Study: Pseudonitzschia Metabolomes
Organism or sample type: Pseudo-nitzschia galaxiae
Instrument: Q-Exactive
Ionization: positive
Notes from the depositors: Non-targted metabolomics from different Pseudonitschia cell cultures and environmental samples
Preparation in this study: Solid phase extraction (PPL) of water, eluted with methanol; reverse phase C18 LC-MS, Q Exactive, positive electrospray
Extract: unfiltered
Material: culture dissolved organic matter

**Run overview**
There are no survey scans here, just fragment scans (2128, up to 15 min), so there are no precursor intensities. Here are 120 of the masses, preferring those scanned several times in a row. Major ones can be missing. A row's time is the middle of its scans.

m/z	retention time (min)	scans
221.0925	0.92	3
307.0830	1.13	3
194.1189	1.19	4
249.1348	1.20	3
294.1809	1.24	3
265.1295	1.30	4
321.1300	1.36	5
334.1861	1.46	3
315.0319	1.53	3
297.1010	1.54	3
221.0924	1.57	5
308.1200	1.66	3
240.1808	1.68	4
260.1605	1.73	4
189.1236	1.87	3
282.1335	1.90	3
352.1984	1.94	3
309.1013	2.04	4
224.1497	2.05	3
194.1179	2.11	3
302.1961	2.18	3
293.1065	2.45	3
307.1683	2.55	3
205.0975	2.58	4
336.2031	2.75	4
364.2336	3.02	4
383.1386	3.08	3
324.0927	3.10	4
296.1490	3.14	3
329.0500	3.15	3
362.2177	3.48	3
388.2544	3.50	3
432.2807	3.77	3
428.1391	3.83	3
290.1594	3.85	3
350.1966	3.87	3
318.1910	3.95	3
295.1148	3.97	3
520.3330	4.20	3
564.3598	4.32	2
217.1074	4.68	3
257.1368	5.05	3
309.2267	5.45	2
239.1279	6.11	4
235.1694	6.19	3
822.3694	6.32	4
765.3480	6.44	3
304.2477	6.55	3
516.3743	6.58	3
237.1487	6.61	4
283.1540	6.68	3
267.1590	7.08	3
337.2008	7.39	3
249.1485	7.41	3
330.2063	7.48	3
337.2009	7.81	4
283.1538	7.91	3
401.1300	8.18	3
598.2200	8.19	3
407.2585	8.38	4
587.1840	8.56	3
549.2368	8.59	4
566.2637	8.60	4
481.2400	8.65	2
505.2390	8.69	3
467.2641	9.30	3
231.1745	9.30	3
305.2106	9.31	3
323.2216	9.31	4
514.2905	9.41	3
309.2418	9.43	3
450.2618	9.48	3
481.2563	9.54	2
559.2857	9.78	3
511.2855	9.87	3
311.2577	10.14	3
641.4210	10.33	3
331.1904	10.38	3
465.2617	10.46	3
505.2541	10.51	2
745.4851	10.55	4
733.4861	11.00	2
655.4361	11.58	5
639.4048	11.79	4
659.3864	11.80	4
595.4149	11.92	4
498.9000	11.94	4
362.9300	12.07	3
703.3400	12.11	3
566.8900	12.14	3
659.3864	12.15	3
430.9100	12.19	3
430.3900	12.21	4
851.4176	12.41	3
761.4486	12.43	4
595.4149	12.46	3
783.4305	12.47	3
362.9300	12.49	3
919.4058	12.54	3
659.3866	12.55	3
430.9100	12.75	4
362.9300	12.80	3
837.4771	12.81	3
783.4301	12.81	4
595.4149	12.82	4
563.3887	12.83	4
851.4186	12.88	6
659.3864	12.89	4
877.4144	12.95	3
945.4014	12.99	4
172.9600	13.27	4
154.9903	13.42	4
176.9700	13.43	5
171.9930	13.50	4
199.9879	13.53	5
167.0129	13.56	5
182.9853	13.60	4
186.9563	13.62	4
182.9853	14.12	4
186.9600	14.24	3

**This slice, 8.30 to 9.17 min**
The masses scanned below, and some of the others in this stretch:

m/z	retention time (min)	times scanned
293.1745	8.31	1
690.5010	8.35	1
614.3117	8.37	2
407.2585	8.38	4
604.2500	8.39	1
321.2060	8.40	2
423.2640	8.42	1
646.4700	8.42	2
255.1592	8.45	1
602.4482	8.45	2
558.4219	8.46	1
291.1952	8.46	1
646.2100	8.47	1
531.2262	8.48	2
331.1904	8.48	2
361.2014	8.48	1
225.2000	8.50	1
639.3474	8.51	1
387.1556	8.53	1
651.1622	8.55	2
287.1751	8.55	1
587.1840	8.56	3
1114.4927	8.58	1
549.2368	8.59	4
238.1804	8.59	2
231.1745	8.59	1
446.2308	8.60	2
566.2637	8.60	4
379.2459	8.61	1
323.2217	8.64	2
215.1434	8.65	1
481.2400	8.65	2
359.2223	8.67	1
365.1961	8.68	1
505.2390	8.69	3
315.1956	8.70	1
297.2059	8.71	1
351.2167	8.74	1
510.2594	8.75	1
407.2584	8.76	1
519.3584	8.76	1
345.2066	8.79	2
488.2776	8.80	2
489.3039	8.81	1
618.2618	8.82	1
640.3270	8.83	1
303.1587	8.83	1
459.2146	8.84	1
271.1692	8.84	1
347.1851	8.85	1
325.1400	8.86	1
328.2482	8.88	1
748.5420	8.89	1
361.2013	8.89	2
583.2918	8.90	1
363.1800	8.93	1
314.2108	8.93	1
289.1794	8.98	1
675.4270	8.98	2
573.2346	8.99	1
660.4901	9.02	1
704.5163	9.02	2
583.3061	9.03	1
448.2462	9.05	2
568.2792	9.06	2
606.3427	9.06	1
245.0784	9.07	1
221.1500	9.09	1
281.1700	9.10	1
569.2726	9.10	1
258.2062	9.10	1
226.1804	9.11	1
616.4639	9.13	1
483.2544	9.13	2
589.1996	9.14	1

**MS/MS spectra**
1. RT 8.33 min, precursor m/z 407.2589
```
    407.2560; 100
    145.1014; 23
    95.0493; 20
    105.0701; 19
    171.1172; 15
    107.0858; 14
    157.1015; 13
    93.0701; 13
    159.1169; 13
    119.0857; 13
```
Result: Low-mass fragments fit 171.1172 C13H15+, 145.1014 C11H13+, 107.0858 C8H11+, 105.0701 C8H9+, 95.0493 C6H7O+. Tentative formulas, best first: C27H35O3+, score 0.84. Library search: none. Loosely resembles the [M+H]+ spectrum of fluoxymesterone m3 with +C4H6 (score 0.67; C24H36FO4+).

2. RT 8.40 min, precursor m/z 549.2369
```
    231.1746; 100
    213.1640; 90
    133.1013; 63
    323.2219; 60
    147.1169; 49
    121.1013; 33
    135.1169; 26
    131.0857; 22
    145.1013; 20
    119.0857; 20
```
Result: Tentatively the lipid SQMG 16:4 (C25H40O11S, [M+H]+).

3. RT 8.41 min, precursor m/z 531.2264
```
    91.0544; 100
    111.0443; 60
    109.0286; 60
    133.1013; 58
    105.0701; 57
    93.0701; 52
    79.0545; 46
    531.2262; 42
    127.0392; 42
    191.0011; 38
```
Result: Best ion formula, uncertain: C25H39O10S+. Another ion of the same compound would help confirm this.

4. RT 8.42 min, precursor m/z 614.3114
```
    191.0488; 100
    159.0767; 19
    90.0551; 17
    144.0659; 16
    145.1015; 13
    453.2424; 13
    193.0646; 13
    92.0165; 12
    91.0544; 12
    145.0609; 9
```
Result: Best ion formula, uncertain: C29H48N3O9S+.

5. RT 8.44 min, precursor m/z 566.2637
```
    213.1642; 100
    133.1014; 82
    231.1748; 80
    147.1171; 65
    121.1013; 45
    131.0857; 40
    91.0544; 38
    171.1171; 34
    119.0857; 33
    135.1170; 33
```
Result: Comes out with scan 2, and together they fit one molecule, C25H40O11S, as [M+H]+ there and [M+NH4]+ here. Tentatively the lipid SQMG 16:4 (C25H40O11S, [M+NH4]+).

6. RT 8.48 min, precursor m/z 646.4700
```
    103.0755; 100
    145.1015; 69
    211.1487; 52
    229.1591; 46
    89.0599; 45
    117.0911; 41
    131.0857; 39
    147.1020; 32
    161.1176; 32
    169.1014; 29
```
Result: Low-mass fragments fit 145.1015 C11H13+, 131.0857 C10H11+, 117.0911 C6H13O2+, 103.0755 C5H11O2+, 89.0599 C4H9O2+. Tentative formulas, best first: C38H64NO7+, score 0.14. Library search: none.

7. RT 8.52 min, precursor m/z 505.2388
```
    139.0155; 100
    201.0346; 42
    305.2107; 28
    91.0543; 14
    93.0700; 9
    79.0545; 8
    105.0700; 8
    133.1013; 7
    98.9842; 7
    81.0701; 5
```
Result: Low-mass fragments fit 133.1013 C10H13+, 105.0700 C8H9+, 93.0700 C7H9+, 91.0543 C7H7+, 79.0545 C6H7+. Formula: undetermined. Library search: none.

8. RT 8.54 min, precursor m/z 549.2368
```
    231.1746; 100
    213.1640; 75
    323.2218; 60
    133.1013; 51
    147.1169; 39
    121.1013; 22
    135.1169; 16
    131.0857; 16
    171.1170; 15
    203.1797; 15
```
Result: Tentatively the lipid SQMG 16:4 (C25H40O11S, [M+H]+).

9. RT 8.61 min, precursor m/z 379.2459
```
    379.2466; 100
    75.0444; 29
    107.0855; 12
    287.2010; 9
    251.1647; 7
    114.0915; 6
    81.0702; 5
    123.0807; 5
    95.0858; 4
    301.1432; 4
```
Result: Low-mass fragments fit 123.0807 C8H11O+, 114.0915 C6H12NO+, 107.0855 C8H11+, 81.0702 C6H9+, 75.0444 C3H7O2+. Formula: undetermined. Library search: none.

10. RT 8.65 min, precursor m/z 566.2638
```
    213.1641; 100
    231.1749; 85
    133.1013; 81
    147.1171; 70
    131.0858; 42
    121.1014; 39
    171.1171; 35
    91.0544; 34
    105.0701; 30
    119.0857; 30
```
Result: This mass peaks at the same time as that of scan 2, and together they fit one molecule, C25H40O11S, as [M+H]+ there and [M+NH4]+ here. Tentatively the lipid SQMG 16:4 (C25H40O11S, [M+NH4]+).

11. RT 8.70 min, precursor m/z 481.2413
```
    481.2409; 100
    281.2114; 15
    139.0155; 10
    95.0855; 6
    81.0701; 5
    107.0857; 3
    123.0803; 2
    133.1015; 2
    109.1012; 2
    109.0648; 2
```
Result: Low-mass fragments fit 133.1015 C10H13+, 123.0803 C8H11O+, 107.0857 C8H11+, 95.0855 C7H11+, 81.0701 C6H9+. Tentative formulas, best first: C23H38NaO9+, score 0.29; C20H42KO10+, score 0.08. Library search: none.

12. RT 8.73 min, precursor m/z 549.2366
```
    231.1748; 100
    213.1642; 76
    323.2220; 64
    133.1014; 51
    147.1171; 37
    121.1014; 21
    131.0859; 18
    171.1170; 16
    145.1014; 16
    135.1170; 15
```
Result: Tentatively the lipid SQMG 16:4 (C25H40O11S, [M+H]+).

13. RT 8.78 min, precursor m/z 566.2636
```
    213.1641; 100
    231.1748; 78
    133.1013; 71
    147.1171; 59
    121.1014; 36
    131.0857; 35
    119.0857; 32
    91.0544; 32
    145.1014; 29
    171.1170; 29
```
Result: This mass peaks at the same time as that of scan 2, and the two masses fit one molecule, C25H40O11S, as [M+H]+ there and [M+NH4]+ here. Tentatively the lipid SQMG 16:4 (C25H40O11S, [M+NH4]+).

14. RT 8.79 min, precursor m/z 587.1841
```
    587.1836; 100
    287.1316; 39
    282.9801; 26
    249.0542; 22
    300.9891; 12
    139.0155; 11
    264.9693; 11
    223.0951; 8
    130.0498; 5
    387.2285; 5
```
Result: Low-mass fragments fit 130.0498 C5H8NO3+. Formula: undetermined. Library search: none.

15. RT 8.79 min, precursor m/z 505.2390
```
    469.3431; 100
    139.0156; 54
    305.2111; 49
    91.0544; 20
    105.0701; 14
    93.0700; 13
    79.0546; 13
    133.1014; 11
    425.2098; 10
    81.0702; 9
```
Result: Low-mass fragments fit 133.1014 C10H13+, 105.0701 C8H9+, 93.0700 C7H9+, 91.0544 C7H7+, 79.0546 C6H7+. Formula: undetermined. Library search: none.

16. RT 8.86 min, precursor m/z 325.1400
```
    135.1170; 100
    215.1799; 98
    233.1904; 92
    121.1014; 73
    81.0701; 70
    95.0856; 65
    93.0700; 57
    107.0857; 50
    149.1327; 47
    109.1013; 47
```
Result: Best ion formula, uncertain: C18H22NaO4+. Another ion of the same compound would help confirm this.

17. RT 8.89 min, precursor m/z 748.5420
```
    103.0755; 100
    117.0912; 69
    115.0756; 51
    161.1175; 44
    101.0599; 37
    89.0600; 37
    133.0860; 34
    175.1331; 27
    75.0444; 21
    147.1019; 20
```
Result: Ion C36H78NO14+, likely [M+NH4]+ of C36H74O14; structure open. Class: Organooxygen compounds.

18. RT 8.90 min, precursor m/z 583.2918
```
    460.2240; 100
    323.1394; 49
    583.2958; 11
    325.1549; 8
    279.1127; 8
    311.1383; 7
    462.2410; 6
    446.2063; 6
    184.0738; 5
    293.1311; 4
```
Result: Ion C34H39N4O5+, likely [M+H]+ of C34H38N4O5; structure open.

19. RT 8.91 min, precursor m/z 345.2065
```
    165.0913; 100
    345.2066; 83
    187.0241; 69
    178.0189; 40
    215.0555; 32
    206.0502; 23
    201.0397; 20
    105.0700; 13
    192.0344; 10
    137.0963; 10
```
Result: The ion is C21H29O4+.

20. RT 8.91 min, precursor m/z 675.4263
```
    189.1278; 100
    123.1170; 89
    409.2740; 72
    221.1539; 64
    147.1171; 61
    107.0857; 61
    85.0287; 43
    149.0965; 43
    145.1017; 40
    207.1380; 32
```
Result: Low-mass fragments fit 149.0965 C10H13O+, 147.1171 C11H15+, 123.1170 C9H15+, 107.0857 C8H11+, 85.0287 C4H5O2+. Formula: undetermined. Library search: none.

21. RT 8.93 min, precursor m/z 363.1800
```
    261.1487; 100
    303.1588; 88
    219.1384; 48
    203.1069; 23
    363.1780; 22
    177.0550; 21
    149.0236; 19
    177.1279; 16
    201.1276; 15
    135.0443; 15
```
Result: Neutral losses: C2H4O2 to 303.1588, C6H10O5 to 201.1276. Ion C20H27O6+, likely [M+H]+ of C20H26O6; structure open.

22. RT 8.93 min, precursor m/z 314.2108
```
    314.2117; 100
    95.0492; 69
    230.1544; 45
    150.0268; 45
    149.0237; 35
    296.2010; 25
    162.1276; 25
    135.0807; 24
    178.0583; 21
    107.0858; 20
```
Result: Neutral losses: H2O to 296.2010. Low-mass fragments fit 162.1276 C11H16N+, 135.0807 C9H11O+, 107.0858 C8H11+, 95.0492 C6H7O+. Formula: undetermined. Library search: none.

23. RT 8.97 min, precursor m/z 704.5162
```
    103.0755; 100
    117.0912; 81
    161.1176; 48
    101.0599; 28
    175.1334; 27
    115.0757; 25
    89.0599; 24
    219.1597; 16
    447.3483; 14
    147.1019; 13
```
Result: Ion C34H74NO13+, likely [M+NH4]+ of C34H70O13; structure open.

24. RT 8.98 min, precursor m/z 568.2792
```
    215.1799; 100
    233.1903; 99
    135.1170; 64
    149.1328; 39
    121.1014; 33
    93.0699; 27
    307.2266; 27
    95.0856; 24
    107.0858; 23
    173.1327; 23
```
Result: Tentatively the lipid SQMG 16:3 (C25H42O11S, [M+NH4]+).

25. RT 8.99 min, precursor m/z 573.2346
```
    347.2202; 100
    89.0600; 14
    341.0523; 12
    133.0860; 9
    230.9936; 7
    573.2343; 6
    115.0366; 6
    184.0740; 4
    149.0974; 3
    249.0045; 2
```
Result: Elutes with scan 24, and together they fit one molecule, C25H42O11S, as [M+NH4]+ there and [M+Na]+ here. Tentatively the lipid SQMG 16:3 (C25H42O11S, [M+Na]+). Another ion of the same compound would help confirm this.

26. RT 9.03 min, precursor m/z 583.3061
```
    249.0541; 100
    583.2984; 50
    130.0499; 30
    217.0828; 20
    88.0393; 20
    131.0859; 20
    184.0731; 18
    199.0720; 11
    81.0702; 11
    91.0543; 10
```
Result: Low-mass fragments fit 131.0859 C10H11+, 130.0499 C5H8NO3+, 91.0543 C7H7+, 88.0393 C3H6NO2+, 81.0702 C6H9+. Formula: undetermined. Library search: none.

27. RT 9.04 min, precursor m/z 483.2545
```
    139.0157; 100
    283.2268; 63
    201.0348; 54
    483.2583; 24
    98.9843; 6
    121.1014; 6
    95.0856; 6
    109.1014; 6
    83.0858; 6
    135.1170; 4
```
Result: Low-mass fragments fit 121.1014 C9H13+, 109.1014 C8H13+, 95.0856 C7H11+, 83.0858 C6H11+. Formula: undetermined. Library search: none.

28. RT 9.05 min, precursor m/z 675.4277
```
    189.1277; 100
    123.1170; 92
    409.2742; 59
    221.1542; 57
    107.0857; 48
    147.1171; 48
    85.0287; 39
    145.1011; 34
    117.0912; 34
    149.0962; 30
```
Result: Low-mass fragments fit 147.1171 C11H15+, 145.1011 C11H13+, 123.1170 C9H15+, 107.0857 C8H11+, 85.0287 C4H5O2+. Tentative formulas, best first: C42H59O7+, score 0.14. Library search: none.

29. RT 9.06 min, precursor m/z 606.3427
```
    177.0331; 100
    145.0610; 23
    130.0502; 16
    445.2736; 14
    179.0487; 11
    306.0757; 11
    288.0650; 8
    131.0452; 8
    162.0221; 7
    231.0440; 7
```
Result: Low-mass fragments fit 145.0610 C5H9N2O3+, 130.0502 C5H8NO3+. Formula: undetermined. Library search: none.

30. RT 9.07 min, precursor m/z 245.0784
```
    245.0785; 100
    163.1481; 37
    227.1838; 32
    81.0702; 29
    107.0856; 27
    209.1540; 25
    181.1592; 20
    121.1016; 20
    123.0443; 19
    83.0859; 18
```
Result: The ion is C12H14NaO4+. A better scan would help confirm this.

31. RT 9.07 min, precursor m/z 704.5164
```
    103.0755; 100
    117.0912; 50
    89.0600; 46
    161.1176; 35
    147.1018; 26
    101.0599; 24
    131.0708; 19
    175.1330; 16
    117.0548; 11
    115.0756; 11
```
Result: Ion C34H74NO13+, likely [M+NH4]+ of C34H70O13; structure open.

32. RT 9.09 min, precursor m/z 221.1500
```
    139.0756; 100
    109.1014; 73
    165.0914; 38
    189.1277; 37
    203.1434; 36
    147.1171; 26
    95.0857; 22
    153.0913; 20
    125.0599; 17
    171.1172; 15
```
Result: Low-mass fragments fit 109.1014 C8H13+, 95.0857 C7H11+. Formula: undetermined. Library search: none.

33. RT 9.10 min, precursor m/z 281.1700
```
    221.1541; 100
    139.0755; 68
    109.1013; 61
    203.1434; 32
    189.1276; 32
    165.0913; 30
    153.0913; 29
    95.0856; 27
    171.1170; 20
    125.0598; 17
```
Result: Low-mass fragments fit 109.1013 C8H13+, 95.0856 C7H11+. Formula: undetermined. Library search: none.

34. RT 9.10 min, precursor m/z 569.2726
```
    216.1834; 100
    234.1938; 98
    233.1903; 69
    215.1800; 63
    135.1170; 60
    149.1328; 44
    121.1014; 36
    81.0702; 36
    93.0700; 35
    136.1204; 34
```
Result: The ion is C25H46O12P+. A better scan would help confirm this.

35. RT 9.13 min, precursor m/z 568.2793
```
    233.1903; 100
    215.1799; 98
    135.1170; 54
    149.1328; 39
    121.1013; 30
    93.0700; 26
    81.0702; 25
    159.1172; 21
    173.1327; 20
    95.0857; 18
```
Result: Tentatively the lipid SQMG 16:3 (C25H42O11S, [M+NH4]+).

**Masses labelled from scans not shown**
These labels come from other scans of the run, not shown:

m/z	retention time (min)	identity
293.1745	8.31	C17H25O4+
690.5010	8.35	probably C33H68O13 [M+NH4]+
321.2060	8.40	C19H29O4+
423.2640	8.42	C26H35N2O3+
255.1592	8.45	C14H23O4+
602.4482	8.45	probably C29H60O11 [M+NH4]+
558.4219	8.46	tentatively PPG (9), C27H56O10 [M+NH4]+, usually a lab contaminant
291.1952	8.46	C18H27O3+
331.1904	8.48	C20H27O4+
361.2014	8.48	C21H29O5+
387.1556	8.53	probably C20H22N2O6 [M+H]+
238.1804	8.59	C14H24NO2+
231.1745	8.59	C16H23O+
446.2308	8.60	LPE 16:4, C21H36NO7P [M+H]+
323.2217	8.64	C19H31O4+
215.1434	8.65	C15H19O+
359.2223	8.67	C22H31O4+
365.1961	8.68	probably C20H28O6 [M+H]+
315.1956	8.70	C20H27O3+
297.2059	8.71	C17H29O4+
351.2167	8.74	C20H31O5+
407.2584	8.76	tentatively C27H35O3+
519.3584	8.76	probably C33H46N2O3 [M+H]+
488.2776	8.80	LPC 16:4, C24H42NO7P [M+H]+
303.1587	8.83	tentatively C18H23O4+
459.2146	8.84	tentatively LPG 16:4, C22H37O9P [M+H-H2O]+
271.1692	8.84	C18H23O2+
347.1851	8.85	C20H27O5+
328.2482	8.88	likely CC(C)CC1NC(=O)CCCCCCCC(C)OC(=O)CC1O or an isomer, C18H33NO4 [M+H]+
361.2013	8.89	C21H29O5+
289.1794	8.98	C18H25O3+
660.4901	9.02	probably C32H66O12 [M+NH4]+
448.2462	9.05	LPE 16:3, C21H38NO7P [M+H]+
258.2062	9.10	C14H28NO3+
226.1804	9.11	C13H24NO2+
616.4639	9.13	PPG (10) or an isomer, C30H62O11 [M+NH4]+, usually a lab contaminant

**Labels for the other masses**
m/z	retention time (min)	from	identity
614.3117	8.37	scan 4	tentatively C29H48N3O9S+
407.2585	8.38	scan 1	unknown
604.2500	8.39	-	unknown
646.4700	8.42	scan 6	unknown
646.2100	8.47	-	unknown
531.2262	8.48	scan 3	tentatively C25H39O10S+
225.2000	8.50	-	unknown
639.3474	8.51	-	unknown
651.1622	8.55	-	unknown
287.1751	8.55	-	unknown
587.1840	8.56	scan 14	unknown
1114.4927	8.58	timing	probably [2M+NH4]+ of the molecule that gives 549.2368 (tentatively SQMG 16:4)
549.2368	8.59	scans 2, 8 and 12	tentatively SQMG 16:4, C25H40O11S [M+H]+
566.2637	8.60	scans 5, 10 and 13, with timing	probably [M+NH4]+ of the molecule that gives 549.2368 (tentatively SQMG 16:4)
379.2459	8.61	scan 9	unknown
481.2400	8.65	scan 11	unknown
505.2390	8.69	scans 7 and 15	unknown
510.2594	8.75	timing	probably [M+Na]+ of the molecule that gives 488.2776 (LPC 16:4)
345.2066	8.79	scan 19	probably C21H29O4+
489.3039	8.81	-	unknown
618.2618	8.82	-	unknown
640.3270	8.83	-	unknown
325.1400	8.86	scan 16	tentatively C18H22NaO4+
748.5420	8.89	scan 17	probably C36H74O14 [M+NH4]+
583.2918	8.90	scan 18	probably C34H38N4O5 [M+H]+
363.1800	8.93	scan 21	probably C20H26O6 [M+H]+
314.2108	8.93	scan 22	unknown
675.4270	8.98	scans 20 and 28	unknown
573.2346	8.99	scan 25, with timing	probably [M+Na]+ of the molecule that gives 568.2792 (tentatively SQMG 16:3)
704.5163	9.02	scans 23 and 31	probably C34H70O13 [M+NH4]+
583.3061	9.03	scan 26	unknown
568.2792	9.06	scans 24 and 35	tentatively SQMG 16:3, C25H42O11S [M+NH4]+
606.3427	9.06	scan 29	unknown
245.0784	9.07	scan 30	probably C12H14NaO4+
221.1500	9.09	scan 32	unknown
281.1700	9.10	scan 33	unknown
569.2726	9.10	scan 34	probably C25H46O12P+
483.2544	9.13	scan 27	unknown
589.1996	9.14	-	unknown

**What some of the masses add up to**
- At 8.59 min, 3 masses probably come from one molecule, tentatively SQMG 16:4 (C25H40O11S): 549.2368 [M+H]+, 566.2637 [M+NH4]+ and 1114.4927 [2M+NH4]+.
- At 8.80 min, 2 masses probably come from one molecule, LPC 16:4 (C24H42NO7P): 488.2776 [M+H]+ and 510.2594 [M+Na]+.
- At 9.06 min, 2 masses probably come from one molecule, tentatively SQMG 16:3 (C25H42O11S): 568.2792 [M+NH4]+ and 573.2346 [M+Na]+.